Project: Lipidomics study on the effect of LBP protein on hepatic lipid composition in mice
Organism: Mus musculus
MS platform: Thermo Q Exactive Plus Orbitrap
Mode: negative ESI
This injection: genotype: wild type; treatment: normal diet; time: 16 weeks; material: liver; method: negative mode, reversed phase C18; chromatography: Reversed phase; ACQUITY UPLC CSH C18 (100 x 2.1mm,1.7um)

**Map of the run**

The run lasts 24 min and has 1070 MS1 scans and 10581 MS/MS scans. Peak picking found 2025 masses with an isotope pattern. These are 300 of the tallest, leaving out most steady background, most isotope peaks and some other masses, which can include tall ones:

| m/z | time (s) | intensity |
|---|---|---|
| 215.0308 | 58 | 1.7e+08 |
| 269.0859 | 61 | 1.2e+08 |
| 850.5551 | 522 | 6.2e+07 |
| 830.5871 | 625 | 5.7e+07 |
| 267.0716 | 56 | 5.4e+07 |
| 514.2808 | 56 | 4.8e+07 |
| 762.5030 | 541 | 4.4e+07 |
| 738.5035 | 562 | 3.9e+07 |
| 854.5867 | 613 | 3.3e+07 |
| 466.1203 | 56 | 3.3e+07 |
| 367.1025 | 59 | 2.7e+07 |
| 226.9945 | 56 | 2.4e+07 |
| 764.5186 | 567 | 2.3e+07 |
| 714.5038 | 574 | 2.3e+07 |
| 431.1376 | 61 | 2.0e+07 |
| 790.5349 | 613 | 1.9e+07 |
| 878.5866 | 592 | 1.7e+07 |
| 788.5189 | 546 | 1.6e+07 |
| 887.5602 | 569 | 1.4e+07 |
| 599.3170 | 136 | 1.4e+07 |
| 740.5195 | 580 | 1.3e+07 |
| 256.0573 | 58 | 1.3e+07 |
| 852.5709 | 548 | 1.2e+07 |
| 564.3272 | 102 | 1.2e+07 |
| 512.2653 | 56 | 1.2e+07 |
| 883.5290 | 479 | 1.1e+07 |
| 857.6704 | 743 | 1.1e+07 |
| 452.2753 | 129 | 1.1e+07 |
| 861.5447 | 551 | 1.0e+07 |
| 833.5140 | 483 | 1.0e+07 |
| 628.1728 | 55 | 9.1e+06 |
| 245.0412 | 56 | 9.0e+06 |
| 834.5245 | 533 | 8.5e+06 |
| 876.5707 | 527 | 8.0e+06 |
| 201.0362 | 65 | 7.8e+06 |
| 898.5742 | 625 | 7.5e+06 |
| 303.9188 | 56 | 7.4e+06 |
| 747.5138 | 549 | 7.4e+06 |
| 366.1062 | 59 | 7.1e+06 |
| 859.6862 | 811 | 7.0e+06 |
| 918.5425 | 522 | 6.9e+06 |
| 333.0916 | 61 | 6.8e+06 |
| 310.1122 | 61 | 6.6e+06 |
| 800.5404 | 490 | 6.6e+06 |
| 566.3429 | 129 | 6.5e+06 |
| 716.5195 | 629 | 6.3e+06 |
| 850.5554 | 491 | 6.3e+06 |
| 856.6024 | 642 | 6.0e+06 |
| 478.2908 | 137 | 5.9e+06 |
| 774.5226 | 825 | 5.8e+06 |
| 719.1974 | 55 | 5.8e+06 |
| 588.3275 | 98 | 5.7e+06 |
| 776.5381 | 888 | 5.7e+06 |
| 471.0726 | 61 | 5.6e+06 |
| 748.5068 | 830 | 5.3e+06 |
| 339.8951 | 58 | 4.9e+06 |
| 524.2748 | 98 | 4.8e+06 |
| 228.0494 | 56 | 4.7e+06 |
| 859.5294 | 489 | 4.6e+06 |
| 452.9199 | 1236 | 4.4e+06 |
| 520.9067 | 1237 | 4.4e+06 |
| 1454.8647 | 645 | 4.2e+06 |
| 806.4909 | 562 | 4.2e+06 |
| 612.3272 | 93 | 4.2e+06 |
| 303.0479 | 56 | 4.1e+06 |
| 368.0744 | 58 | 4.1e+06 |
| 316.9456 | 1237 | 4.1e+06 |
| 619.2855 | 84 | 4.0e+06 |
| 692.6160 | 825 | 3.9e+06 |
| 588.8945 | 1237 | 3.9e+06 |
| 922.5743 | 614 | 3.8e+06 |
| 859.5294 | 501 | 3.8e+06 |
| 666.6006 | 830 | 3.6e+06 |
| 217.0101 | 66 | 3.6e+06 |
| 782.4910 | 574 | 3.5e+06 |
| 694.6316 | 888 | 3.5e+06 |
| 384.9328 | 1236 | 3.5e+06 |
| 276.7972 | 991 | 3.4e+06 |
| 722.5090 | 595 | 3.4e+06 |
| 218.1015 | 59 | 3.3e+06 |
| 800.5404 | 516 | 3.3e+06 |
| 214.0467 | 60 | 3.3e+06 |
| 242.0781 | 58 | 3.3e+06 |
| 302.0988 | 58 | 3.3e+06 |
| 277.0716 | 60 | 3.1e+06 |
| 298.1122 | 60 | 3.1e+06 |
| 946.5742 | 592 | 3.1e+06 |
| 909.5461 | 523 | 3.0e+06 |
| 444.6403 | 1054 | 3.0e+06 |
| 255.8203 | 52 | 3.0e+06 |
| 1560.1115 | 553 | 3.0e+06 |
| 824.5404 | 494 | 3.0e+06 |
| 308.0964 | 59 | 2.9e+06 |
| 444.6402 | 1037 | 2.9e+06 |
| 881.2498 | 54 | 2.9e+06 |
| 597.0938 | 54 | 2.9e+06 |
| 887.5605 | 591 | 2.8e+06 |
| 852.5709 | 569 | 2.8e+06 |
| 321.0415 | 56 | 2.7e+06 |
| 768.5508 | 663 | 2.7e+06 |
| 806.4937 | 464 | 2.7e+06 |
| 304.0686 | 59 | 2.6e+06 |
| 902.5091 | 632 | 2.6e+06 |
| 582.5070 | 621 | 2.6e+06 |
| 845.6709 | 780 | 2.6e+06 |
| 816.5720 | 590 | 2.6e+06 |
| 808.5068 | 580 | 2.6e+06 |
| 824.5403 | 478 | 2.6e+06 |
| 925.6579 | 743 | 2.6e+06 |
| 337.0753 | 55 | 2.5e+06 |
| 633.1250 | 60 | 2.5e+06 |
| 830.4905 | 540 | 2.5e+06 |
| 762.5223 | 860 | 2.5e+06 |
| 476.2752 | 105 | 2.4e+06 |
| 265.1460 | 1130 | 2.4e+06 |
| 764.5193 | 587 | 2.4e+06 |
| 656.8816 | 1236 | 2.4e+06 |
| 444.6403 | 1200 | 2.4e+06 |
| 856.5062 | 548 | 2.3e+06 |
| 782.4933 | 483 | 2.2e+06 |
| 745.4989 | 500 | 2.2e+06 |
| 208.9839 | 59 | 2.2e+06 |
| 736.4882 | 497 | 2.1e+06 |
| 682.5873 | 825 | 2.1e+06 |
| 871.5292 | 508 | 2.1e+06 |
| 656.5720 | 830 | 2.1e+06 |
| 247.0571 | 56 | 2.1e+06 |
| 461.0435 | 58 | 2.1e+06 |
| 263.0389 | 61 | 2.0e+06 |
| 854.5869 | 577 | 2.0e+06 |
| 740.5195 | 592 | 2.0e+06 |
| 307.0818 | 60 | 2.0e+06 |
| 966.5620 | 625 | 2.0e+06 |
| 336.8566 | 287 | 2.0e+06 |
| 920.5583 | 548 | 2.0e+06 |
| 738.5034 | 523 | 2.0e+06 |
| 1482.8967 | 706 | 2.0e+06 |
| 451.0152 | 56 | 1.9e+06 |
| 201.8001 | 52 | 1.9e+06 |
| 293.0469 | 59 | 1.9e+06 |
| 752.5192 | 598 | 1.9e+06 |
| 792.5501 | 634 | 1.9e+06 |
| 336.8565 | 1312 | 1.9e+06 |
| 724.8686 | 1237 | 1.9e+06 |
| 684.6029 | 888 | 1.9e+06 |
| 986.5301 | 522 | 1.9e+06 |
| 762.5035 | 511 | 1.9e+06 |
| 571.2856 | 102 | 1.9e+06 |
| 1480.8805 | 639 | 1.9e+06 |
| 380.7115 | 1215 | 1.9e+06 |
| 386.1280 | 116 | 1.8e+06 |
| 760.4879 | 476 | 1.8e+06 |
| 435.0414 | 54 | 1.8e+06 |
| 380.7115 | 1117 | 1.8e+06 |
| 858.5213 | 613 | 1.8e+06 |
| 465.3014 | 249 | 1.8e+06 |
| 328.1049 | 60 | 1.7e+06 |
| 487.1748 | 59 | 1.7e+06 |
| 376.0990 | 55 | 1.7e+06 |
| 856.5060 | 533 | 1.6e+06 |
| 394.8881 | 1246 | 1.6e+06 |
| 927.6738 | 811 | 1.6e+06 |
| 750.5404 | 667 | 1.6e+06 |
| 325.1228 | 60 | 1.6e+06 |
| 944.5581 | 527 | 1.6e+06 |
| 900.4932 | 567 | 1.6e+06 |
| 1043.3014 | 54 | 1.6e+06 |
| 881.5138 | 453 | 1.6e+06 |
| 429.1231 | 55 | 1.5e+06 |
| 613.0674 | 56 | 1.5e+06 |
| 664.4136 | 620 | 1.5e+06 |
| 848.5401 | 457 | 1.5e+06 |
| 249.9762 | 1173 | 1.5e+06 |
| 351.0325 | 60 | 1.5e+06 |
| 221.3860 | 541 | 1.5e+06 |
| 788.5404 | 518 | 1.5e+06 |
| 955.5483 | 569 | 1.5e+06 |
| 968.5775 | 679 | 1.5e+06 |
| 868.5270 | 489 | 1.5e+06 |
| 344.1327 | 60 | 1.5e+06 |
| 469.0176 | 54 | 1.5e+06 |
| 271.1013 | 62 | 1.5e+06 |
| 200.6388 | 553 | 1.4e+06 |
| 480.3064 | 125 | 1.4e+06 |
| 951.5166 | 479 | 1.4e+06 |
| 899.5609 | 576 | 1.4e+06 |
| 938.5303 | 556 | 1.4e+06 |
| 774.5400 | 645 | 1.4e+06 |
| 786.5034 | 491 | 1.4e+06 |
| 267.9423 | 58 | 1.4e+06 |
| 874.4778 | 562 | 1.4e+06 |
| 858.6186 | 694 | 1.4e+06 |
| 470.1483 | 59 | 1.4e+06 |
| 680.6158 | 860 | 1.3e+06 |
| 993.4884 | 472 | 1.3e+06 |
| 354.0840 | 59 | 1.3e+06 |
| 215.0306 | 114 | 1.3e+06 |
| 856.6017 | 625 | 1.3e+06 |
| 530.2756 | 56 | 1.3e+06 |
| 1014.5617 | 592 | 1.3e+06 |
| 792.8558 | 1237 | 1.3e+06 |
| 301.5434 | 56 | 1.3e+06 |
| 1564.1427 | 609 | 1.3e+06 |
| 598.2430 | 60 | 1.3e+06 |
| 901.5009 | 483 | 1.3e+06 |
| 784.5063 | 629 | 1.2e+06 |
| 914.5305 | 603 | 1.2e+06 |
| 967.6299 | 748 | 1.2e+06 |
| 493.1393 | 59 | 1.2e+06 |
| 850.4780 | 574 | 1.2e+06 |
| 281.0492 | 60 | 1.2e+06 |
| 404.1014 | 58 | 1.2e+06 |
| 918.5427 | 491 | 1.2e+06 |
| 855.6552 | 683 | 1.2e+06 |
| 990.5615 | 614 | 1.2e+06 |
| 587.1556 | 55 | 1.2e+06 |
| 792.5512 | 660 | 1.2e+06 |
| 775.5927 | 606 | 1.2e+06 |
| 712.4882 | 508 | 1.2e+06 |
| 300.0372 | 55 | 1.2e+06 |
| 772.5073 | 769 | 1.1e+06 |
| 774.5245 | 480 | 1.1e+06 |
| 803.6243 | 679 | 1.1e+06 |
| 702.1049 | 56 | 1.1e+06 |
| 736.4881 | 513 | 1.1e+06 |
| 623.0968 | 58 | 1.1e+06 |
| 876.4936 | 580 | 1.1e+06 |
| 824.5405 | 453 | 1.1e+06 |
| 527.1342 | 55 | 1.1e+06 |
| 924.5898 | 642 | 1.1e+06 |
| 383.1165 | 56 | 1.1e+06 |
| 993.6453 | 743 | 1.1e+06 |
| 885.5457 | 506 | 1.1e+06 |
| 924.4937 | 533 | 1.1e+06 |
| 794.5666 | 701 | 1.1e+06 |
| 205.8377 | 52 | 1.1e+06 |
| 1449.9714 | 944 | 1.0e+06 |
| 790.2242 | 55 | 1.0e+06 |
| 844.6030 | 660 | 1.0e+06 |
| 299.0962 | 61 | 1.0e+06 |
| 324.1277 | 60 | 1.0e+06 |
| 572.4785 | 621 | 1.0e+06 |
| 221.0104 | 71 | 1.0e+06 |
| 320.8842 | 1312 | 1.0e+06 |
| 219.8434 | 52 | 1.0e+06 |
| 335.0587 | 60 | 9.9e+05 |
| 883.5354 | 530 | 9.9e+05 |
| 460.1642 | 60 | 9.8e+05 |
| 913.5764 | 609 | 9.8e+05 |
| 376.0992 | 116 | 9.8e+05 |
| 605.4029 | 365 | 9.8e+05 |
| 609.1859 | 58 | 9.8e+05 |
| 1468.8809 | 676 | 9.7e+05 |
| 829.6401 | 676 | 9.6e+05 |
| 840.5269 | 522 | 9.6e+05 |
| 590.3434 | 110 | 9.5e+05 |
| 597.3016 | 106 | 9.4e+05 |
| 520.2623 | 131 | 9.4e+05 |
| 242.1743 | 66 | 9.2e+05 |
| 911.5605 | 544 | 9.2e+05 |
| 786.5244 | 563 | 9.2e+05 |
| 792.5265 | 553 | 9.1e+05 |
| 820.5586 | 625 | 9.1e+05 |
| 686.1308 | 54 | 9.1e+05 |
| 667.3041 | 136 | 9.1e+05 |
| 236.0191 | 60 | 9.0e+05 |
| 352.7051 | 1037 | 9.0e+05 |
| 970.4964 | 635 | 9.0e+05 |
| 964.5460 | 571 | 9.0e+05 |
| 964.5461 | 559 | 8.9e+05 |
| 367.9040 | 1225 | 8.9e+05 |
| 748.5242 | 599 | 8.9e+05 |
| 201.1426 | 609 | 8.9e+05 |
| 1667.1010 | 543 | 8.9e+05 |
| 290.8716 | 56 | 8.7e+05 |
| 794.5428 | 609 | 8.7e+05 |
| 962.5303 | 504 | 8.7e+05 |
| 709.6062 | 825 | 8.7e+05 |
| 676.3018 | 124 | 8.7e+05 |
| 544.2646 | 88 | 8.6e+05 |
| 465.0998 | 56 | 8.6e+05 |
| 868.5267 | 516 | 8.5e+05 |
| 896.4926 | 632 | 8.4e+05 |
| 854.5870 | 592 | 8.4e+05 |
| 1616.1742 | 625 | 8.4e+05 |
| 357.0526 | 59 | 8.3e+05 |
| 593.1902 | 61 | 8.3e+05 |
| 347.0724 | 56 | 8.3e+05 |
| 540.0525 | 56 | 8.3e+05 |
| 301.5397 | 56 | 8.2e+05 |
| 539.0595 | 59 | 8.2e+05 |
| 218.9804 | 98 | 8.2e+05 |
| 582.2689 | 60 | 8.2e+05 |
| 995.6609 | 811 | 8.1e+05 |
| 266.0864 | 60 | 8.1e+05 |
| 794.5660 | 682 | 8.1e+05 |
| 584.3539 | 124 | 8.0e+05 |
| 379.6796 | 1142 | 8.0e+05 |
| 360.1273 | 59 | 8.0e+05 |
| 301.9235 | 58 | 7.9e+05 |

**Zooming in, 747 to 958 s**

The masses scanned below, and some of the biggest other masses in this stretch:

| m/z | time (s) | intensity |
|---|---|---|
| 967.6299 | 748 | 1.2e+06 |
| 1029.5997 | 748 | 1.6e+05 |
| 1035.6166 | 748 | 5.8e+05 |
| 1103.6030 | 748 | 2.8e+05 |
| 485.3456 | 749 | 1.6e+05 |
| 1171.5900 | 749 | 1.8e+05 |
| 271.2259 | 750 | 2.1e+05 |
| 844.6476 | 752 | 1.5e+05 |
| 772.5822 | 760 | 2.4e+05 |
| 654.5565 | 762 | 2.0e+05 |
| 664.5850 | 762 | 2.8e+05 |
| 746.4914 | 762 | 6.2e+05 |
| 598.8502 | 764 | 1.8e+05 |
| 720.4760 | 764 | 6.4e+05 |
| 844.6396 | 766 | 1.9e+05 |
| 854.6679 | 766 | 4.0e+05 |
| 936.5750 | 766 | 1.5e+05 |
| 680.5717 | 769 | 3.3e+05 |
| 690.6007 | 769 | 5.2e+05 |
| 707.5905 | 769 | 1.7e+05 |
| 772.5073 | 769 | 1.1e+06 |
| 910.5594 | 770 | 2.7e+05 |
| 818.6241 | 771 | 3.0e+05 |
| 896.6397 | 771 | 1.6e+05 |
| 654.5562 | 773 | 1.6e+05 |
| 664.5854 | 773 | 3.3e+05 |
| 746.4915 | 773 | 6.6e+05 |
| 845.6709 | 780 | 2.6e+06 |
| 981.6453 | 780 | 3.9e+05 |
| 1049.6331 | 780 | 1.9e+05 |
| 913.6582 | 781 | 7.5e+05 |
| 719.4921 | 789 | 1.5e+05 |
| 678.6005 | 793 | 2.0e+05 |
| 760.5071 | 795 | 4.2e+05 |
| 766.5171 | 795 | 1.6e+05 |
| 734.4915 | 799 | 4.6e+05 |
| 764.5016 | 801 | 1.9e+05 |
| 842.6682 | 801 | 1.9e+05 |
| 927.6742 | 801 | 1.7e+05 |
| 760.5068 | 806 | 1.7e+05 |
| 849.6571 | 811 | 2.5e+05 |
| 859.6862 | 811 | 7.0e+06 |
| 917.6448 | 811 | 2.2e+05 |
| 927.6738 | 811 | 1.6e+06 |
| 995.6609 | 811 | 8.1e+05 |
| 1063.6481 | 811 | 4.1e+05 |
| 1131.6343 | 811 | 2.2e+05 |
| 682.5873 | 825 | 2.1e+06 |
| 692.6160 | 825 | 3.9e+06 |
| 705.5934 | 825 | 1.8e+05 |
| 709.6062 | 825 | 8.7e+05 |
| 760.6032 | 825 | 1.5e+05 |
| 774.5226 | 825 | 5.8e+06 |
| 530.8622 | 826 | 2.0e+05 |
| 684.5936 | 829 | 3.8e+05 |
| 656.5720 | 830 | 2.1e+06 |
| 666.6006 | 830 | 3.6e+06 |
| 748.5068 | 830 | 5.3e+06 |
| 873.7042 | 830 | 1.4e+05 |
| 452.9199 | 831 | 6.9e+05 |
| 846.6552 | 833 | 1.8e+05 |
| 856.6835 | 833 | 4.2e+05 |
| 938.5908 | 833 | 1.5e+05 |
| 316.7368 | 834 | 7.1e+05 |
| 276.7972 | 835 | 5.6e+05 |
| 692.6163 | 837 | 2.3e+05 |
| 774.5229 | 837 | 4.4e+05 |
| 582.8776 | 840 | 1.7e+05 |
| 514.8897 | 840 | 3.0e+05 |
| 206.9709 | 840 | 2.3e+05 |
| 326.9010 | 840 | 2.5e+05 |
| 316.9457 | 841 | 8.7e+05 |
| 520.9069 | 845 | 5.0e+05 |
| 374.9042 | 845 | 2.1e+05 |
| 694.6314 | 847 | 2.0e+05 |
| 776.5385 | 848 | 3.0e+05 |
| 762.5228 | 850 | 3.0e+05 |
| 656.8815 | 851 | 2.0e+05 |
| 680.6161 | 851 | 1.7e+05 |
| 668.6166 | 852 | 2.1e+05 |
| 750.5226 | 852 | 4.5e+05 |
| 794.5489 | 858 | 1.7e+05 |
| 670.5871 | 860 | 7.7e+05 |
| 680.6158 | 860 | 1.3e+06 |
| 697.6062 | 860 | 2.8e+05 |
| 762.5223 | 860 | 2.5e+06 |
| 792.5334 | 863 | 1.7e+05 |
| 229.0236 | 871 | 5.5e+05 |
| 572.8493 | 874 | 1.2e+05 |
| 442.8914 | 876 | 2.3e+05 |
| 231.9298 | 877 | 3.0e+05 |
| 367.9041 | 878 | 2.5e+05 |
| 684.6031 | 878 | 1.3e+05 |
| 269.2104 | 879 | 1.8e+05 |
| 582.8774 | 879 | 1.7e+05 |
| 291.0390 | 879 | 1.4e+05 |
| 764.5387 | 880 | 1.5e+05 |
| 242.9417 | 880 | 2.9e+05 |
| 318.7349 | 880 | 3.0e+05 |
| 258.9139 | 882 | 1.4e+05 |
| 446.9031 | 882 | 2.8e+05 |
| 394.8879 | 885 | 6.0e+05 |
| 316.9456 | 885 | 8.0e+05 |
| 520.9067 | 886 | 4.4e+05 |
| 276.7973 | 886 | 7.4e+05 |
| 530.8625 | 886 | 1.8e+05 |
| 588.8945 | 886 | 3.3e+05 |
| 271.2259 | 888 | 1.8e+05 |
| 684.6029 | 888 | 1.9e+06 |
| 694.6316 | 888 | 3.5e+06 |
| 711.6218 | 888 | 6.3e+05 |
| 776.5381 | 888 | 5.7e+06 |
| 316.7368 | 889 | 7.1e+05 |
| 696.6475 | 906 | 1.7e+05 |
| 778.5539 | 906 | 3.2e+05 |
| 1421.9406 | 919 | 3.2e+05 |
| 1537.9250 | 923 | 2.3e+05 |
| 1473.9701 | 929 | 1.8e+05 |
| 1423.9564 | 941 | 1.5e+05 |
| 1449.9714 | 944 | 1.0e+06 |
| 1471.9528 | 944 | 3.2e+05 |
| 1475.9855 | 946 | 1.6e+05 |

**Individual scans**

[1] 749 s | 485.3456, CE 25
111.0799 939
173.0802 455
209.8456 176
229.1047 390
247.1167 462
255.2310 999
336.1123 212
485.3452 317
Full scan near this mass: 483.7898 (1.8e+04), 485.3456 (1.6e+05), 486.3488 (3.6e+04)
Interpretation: Ion formula C27H49O7-; adduct and structure open. Class: Glycerolipids.
Peak formulas, by exact mass:
111.0799 C7H11O-
173.0802 C8H13O4-
247.1167 C11H19O6-
255.2310 C16H31O2-
485.3452 C27H49O7- precursor

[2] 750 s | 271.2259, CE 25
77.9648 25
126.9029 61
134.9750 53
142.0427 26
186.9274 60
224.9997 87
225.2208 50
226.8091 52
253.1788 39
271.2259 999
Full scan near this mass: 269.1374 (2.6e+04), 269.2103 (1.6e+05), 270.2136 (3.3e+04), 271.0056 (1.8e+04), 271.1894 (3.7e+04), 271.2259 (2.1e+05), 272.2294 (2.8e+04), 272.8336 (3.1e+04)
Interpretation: Ion formula probably C16H31O3-.

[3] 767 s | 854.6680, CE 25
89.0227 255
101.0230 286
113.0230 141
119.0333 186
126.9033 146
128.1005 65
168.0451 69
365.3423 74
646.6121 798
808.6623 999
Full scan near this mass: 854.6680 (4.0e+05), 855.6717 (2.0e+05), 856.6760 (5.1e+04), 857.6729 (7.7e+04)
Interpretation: Ion formula C49H92NO10-; adduct and structure open.
Peak formulas, by exact mass:
101.0230 C4H5O3-
113.0230 C5H5O3-
119.0333 C4H7O4-
168.0451 C11H6NO-
808.6623 C48H90NO8- loss of CH2O2

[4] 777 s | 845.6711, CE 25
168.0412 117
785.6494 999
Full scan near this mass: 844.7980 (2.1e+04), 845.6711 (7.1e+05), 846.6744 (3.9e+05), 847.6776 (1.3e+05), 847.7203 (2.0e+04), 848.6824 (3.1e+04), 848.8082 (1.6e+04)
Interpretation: C47H94N2O8P-; most likely C46H93N2O6P as [M+HCOO]-. No structure assigned.
Peak formulas, by exact mass:
168.0412 C4H11NO4P-
785.6494 C45H90N2O6P- loss of C2H4O2

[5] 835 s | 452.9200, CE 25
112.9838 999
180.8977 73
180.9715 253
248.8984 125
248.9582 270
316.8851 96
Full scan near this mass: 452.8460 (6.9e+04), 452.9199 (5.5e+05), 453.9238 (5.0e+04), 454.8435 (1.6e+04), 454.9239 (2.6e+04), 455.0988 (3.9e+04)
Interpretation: Reads as inorganic or metal-containing ion.

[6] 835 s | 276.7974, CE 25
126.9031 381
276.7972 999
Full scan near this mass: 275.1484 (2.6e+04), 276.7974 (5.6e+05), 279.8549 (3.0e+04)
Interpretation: Reads as inorganic or metal-containing ion.

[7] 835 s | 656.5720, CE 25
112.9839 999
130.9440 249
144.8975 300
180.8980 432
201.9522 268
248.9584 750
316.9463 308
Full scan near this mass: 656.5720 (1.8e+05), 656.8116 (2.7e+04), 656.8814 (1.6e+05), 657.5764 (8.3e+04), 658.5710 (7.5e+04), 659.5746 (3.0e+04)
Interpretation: Reads as inorganic or metal-containing ion. The spectrum may be mixed.

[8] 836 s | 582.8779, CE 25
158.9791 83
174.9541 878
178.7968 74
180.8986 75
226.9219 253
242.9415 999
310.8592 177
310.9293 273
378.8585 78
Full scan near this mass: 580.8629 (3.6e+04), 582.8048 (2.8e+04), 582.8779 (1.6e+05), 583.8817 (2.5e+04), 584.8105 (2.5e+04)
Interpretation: Reads as inorganic or metal-containing ion.

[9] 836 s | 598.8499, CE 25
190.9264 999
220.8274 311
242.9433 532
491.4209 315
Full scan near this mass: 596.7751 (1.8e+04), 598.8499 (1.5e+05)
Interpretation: Reads as inorganic or metal-containing ion.

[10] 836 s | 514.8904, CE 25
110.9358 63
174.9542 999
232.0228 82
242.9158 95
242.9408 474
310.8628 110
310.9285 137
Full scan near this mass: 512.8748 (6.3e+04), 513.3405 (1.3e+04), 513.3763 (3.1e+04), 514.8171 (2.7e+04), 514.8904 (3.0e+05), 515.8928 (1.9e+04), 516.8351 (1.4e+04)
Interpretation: Reads as inorganic or metal-containing ion.

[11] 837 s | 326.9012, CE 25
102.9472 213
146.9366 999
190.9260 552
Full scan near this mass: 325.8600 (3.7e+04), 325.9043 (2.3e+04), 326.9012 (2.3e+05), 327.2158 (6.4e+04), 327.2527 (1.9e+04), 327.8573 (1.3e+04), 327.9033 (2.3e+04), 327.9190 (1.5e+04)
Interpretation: Reads as inorganic or metal-containing ion.

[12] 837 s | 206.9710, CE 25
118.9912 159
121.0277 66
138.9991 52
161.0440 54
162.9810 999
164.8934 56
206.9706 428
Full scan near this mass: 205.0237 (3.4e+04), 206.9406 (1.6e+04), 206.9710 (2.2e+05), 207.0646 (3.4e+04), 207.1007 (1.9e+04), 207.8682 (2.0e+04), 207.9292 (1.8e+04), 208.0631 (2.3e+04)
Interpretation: Reads as inorganic or metal-containing ion. This scan alone may not settle the call.

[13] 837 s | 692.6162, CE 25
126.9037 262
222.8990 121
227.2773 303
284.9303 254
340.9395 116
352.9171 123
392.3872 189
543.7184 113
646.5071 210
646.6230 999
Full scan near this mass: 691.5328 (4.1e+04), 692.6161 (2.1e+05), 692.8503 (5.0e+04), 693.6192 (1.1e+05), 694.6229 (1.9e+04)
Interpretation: Ion formula C43H82NO5-; adduct and structure open. Some main peaks are unassigned, so the spectrum may be mixed.

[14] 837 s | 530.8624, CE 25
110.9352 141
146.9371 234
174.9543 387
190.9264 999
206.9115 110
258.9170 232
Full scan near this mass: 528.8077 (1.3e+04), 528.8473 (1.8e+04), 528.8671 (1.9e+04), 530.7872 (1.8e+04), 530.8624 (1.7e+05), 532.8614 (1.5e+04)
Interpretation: Reads as inorganic or metal-containing ion.

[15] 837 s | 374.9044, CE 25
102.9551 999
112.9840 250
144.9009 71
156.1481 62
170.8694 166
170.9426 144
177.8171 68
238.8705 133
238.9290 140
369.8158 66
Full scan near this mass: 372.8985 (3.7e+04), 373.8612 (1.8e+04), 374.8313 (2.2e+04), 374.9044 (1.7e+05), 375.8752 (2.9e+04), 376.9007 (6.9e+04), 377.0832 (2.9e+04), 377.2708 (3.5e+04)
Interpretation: Likely salt cluster ion: C5H5O10ClNa5-.

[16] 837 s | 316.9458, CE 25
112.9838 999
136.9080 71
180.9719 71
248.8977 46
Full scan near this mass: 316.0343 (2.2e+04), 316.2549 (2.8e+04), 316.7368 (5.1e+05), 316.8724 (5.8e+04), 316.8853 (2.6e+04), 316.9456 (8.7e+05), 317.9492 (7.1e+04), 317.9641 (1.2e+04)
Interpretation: Reads as inorganic or metal-containing ion.

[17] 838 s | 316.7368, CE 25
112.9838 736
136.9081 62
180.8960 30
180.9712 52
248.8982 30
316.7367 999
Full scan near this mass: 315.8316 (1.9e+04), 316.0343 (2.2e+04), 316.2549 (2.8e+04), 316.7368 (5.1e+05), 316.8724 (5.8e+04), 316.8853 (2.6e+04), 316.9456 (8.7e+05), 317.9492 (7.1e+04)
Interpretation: Reads as inorganic or metal-containing ion. The spectrum may be mixed.

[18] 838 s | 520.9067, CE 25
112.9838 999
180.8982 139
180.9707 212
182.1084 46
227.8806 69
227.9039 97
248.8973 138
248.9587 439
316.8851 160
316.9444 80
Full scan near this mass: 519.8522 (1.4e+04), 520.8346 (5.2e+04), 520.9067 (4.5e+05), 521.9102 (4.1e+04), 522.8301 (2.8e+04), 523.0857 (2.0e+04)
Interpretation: Reads as inorganic or metal-containing ion.

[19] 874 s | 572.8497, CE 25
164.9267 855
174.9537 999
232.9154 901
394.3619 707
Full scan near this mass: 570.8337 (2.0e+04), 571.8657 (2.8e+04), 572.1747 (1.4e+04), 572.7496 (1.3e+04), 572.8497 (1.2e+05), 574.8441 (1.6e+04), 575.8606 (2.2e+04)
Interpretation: Reads as inorganic or metal-containing ion.

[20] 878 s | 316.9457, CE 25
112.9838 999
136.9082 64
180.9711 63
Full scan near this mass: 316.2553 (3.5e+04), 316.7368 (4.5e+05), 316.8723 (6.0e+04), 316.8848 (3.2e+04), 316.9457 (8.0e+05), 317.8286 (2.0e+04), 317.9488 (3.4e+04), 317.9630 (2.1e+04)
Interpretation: Reads as inorganic or metal-containing ion.

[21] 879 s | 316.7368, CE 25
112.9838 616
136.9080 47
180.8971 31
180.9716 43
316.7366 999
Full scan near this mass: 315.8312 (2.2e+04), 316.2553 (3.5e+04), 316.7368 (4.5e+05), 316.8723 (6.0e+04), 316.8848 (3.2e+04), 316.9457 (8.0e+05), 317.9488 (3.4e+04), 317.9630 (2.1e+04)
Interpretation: Reads as inorganic or metal-containing ion. The spectrum may be mixed.

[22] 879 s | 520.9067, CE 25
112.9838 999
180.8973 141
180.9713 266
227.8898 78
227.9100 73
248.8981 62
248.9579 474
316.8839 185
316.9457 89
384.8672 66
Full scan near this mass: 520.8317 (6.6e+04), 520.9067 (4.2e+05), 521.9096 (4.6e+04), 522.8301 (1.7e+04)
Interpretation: Reads as inorganic or metal-containing ion.

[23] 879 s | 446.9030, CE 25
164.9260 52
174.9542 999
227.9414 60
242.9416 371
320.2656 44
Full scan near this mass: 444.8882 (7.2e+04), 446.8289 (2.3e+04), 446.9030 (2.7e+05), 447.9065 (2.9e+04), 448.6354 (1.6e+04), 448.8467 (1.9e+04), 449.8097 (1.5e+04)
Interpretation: Reads as inorganic or metal-containing ion. This scan alone may not settle the call.

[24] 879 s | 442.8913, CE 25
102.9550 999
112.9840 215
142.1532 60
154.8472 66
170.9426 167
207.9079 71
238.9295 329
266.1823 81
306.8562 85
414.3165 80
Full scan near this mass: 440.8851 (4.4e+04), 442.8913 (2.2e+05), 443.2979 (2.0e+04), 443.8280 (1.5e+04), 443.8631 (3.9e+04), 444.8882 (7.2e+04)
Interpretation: Reads as inorganic or metal-containing ion.

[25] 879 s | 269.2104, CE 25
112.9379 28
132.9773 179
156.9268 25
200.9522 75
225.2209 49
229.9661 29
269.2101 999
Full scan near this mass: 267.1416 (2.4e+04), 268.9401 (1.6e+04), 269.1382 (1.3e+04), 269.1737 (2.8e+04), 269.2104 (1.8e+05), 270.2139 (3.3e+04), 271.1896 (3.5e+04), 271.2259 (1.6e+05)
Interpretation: Ion formula probably C16H29O3-. This scan alone may not settle the call.

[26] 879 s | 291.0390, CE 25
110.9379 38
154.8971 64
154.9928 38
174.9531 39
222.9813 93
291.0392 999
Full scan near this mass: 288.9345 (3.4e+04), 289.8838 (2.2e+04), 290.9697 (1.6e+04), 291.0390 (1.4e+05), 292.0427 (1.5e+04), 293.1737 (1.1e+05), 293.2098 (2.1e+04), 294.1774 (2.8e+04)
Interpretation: Reads as inorganic or metal-containing ion.

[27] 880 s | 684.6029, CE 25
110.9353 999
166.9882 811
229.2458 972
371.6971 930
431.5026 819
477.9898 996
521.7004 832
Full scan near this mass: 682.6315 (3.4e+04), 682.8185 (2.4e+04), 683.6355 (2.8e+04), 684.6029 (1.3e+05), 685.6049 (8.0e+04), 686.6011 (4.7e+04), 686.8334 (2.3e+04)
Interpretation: Ion formula probably C42H83ClNO3-. This ion alone may not settle the call. Some main peaks are unassigned, so the spectrum may be mixed.

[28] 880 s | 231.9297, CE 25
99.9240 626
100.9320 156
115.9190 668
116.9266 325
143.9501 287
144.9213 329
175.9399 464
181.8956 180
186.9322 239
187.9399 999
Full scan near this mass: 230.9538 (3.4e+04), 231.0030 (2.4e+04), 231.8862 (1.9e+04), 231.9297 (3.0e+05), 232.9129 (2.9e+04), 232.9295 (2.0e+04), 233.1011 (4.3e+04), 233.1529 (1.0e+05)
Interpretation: Reads as inorganic or metal-containing ion.

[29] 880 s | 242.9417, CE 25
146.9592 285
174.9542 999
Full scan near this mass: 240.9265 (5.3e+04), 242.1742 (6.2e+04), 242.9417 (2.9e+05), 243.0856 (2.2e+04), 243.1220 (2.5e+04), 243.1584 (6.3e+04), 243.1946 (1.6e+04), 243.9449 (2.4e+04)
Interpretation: Reads as inorganic or metal-containing ion. This scan alone may not settle the call.

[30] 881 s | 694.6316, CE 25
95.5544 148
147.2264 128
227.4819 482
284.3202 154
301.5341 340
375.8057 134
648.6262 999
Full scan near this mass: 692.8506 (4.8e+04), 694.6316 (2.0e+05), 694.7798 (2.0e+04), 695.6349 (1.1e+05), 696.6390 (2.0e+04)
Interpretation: Ion formula C43H84NO5-; adduct and structure open. Some main peaks are unassigned, so the spectrum may be mixed.

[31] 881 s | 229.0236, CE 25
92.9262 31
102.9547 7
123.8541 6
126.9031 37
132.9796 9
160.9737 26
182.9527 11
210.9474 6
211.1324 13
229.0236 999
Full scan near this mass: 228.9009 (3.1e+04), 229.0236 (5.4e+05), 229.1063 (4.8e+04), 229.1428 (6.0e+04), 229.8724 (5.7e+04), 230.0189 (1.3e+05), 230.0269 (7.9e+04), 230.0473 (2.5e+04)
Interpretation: Reads as inorganic or metal-containing ion.

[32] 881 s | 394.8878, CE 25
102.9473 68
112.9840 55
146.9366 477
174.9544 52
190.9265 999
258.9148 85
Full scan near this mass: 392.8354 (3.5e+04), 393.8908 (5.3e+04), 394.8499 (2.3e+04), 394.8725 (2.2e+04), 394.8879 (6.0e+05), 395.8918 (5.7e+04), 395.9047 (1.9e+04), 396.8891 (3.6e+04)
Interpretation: Reads as inorganic or metal-containing ion.

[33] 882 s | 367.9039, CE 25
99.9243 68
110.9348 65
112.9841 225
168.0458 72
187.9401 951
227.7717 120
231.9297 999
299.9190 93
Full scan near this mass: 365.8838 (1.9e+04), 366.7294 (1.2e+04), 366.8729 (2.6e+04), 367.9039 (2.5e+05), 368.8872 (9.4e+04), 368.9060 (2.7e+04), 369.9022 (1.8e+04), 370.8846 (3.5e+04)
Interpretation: Reads as inorganic or metal-containing ion.

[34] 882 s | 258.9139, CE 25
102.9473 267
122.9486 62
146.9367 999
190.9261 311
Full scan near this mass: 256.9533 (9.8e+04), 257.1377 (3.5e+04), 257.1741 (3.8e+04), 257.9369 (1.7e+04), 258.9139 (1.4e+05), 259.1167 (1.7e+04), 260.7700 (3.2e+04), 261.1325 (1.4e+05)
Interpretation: Reads as inorganic or metal-containing ion.

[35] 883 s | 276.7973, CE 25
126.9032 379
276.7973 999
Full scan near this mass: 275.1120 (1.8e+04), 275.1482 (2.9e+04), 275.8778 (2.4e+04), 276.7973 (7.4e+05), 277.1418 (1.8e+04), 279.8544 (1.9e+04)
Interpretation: Reads as inorganic or metal-containing ion.

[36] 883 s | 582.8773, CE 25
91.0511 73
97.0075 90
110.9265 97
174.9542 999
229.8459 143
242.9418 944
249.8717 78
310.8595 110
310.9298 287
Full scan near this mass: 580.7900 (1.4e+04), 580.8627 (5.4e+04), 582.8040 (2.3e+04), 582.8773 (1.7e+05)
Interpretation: Reads as inorganic or metal-containing ion. This scan alone may not settle the call.

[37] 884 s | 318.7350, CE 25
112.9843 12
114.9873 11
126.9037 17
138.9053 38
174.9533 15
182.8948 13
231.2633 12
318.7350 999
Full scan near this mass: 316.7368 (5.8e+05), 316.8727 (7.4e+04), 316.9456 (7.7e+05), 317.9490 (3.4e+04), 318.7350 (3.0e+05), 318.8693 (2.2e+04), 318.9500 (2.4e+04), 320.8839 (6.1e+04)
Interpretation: Reads as inorganic or metal-containing ion.

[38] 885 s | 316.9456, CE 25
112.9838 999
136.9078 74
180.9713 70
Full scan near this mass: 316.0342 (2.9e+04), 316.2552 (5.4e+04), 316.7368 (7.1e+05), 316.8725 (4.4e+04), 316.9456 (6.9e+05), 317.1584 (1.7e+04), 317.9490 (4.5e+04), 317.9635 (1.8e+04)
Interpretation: Reads as inorganic or metal-containing ion. The spectrum may be mixed.

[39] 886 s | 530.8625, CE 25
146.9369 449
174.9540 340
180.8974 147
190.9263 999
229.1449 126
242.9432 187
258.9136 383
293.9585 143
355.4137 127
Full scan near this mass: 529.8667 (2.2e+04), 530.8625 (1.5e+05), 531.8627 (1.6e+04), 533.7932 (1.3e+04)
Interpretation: Reads as inorganic or metal-containing ion.

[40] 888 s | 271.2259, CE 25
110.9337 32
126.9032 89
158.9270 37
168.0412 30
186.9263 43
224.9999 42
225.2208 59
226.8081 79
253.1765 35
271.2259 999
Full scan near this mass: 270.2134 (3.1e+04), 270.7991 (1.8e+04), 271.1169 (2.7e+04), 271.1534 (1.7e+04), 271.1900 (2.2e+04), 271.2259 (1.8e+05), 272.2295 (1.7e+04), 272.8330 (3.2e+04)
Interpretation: Ion formula probably C16H31O3-.

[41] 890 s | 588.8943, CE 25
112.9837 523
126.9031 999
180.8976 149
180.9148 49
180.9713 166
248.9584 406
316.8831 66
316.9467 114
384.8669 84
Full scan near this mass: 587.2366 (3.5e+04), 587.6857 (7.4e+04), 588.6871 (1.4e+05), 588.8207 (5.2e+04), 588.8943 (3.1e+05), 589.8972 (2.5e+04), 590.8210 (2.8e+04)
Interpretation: Reads as inorganic or metal-containing ion.

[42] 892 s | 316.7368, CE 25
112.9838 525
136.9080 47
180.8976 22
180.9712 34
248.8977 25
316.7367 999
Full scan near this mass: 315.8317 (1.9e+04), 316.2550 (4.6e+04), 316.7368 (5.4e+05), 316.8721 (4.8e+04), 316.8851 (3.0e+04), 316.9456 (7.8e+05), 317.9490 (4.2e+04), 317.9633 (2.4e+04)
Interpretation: Reads as inorganic or metal-containing ion. The spectrum may be mixed.

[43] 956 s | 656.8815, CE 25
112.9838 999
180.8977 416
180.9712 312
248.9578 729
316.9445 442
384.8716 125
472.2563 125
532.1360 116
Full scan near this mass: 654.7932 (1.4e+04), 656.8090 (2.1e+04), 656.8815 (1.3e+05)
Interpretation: Reads as inorganic or metal-containing ion.

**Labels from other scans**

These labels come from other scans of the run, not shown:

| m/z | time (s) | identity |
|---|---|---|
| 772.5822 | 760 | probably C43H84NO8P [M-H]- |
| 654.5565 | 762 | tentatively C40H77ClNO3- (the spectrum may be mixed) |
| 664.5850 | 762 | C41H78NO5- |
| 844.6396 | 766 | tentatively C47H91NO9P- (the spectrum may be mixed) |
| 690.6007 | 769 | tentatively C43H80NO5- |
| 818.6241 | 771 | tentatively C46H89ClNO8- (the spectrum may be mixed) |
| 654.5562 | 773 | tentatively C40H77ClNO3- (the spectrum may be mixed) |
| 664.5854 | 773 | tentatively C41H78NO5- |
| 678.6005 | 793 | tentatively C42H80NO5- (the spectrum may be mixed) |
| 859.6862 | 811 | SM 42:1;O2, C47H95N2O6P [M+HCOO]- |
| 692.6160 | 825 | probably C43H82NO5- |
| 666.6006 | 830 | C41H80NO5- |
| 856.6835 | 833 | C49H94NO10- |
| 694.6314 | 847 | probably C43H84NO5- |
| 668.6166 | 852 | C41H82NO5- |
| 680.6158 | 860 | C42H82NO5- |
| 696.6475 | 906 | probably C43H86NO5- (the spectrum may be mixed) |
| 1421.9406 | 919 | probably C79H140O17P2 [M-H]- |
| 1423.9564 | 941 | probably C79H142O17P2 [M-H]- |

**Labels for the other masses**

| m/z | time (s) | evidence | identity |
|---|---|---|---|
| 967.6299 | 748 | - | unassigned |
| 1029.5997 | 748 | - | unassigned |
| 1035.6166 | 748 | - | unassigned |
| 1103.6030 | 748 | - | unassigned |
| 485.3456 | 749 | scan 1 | C27H49O7- |
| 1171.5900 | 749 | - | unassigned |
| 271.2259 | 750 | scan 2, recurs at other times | tentatively C16H31O3- (perhaps background, or a peak's tail) |
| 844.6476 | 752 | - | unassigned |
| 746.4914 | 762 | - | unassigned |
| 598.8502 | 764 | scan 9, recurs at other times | probably an inorganic or metal-containing ion (perhaps background, or a peak's tail) |
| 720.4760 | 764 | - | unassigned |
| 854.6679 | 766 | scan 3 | C49H92NO10- |
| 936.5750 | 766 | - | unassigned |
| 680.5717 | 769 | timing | probably [M+Cl]- of the molecule that gives 690.6007 (tentatively C42H79NO3) |
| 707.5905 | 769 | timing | probably [M+NO3]- of the molecule that gives 690.6007 (tentatively C42H79NO3) |
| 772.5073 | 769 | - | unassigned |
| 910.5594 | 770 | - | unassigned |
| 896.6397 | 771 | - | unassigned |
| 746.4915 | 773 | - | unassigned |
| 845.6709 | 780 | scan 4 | probably C46H93N2O6P [M+HCOO]- |
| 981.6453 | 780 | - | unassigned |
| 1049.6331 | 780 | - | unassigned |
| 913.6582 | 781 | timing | probably [M+HCOO+HCOONa]- of the molecule that gives 845.6709 (C46H93N2O6P) |
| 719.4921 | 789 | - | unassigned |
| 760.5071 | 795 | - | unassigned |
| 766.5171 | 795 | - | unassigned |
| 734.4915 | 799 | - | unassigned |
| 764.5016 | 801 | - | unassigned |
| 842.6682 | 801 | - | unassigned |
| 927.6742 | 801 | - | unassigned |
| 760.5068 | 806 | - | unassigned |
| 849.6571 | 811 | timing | probably [M+Cl]- of the molecule that gives 859.6862 (SM 42:1;O2) |
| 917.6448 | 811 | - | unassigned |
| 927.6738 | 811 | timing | probably [M+HCOO+HCOONa]- of the molecule that gives 859.6862 (SM 42:1;O2) |
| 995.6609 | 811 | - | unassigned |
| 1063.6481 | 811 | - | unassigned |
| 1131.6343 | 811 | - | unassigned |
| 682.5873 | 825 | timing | probably [M+Cl]- of the molecule that gives 692.6160 (C42H81NO3) |
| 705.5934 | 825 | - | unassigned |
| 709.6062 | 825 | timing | probably [M+NO3]- of the molecule that gives 692.6160 (C42H81NO3) |
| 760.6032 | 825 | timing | probably [M+HCOO+HCOONa]- of the molecule that gives 692.6160 (C42H81NO3) |
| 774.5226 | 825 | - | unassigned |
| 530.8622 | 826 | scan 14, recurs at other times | probably an inorganic or metal-containing ion (perhaps background, or a peak's tail) |
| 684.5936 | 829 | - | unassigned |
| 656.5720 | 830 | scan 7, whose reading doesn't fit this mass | unassigned |
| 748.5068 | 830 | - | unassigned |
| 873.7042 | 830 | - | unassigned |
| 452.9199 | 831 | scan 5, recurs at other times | probably an inorganic or metal-containing ion (perhaps background, or a peak's tail) |
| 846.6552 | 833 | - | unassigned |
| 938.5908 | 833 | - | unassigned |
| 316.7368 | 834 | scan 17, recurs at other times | probably an inorganic or metal-containing ion (perhaps background, or a peak's tail) |
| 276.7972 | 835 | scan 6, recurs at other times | probably an inorganic or metal-containing ion (perhaps background, or a peak's tail) |
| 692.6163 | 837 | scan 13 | probably C43H82NO5- (the spectrum may be mixed) |
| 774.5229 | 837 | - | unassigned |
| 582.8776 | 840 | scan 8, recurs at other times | probably an inorganic or metal-containing ion (perhaps background, or a peak's tail) |
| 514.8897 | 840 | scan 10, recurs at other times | probably an inorganic or metal-containing ion (perhaps background, or a peak's tail) |
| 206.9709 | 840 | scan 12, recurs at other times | probably an inorganic or metal-containing ion (perhaps background, or a peak's tail) |
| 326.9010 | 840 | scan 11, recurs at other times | probably an inorganic or metal-containing ion (perhaps background, or a peak's tail) |
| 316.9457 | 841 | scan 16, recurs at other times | probably an inorganic or metal-containing ion (perhaps background, or a peak's tail) |
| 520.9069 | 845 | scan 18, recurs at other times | probably an inorganic or metal-containing ion (perhaps background, or a peak's tail) |
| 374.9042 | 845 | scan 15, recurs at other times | probably a salt cluster ion (perhaps background, or a peak's tail) |
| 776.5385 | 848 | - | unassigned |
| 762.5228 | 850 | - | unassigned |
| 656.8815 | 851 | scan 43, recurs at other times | probably an inorganic or metal-containing ion (perhaps background, or a peak's tail) |
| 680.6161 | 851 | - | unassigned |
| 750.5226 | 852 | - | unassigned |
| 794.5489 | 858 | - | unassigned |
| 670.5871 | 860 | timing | probably [M+Cl]- of the molecule that gives 680.6158 (C41H81NO3) |
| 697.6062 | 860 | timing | probably [M+NO3]- of the molecule that gives 680.6158 (C41H81NO3) |
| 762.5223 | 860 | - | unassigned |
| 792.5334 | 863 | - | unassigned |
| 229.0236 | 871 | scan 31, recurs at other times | probably an inorganic or metal-containing ion (perhaps background, or a peak's tail) |
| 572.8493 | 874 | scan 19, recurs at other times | probably an inorganic or metal-containing ion (perhaps background, or a peak's tail) |
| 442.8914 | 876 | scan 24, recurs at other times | probably an inorganic or metal-containing ion (perhaps background, or a peak's tail) |
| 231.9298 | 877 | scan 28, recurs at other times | probably an inorganic or metal-containing ion (perhaps background, or a peak's tail) |
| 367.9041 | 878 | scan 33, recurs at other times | probably an inorganic or metal-containing ion (perhaps background, or a peak's tail) |
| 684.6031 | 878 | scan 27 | tentatively C42H83ClNO3- (the spectrum may be mixed) |
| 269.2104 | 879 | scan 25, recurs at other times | tentatively C16H29O3- (perhaps background, or a peak's tail) |
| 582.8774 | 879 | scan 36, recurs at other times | probably an inorganic or metal-containing ion (perhaps background, or a peak's tail) |
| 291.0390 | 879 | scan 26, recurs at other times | probably an inorganic or metal-containing ion (perhaps background, or a peak's tail) |
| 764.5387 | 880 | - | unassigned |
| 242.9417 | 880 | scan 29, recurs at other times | probably an inorganic or metal-containing ion (perhaps background, or a peak's tail) |
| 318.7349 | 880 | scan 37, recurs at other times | probably an inorganic or metal-containing ion (perhaps background, or a peak's tail) |
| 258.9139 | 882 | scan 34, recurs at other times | probably an inorganic or metal-containing ion (perhaps background, or a peak's tail) |
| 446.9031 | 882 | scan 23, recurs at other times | probably an inorganic or metal-containing ion (perhaps background, or a peak's tail) |
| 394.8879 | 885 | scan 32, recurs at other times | probably an inorganic or metal-containing ion (perhaps background, or a peak's tail) |
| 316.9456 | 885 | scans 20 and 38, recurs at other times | probably an inorganic or metal-containing ion (perhaps background, or a peak's tail) |
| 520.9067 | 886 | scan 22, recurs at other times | probably an inorganic or metal-containing ion (perhaps background, or a peak's tail) |
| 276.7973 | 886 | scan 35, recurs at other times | probably an inorganic or metal-containing ion (perhaps background, or a peak's tail) |
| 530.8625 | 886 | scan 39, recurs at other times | probably an inorganic or metal-containing ion (perhaps background, or a peak's tail) |
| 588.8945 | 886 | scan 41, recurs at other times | probably an inorganic or metal-containing ion (perhaps background, or a peak's tail) |
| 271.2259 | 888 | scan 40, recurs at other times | tentatively C16H31O3- (perhaps background, or a peak's tail) |
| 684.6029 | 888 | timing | probably [M+Cl]- of the molecule that gives 694.6316 (C42H83NO3) |
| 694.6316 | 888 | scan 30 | probably C43H84NO5- (the spectrum may be mixed), which with 684.6029 and 711.6218 fits [M+HCOO]- of C42H83NO3 |
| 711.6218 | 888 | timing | probably [M+NO3]- of the molecule that gives 694.6316 (C42H83NO3) |
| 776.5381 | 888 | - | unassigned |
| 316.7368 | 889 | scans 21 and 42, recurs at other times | probably an inorganic or metal-containing ion (perhaps background, or a peak's tail) |
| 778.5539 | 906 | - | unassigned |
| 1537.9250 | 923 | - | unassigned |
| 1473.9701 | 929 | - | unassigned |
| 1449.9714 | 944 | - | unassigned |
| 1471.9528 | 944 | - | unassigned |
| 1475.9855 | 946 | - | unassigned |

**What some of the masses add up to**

- At 769 s, 3 masses probably come from one molecule, C42H79NO3: 690.6007 [M+HCOO]-, 680.5717 [M+Cl]- and 707.5905 [M+NO3]-.
- At 780 s, 2 masses probably come from one molecule, C46H93N2O6P: 845.6709 [M+HCOO]- and 913.6582 [M+HCOO+HCOONa]-.
- At 811 s, 3 masses probably come from one molecule, SM 42:1;O2 (C47H95N2O6P): 859.6862 [M+HCOO]-, 849.6571 [M+Cl]- and 927.6738 [M+HCOO+HCOONa]-.
- At 825 s, 4 masses probably come from one molecule, C42H81NO3: 692.6160 [M+HCOO]-, 682.5873 [M+Cl]-, 709.6062 [M+NO3]- and 760.6032 [M+HCOO+HCOONa]-.
- At 860 s, 3 masses probably come from one molecule, C41H81NO3: 680.6158 [M+HCOO]-, 670.5871 [M+Cl]- and 697.6062 [M+NO3]-.
- At 888 s, 3 masses probably come from one molecule, C42H83NO3: 694.6316 [M+HCOO]-, 684.6029 [M+Cl]- and 711.6218 [M+NO3]-.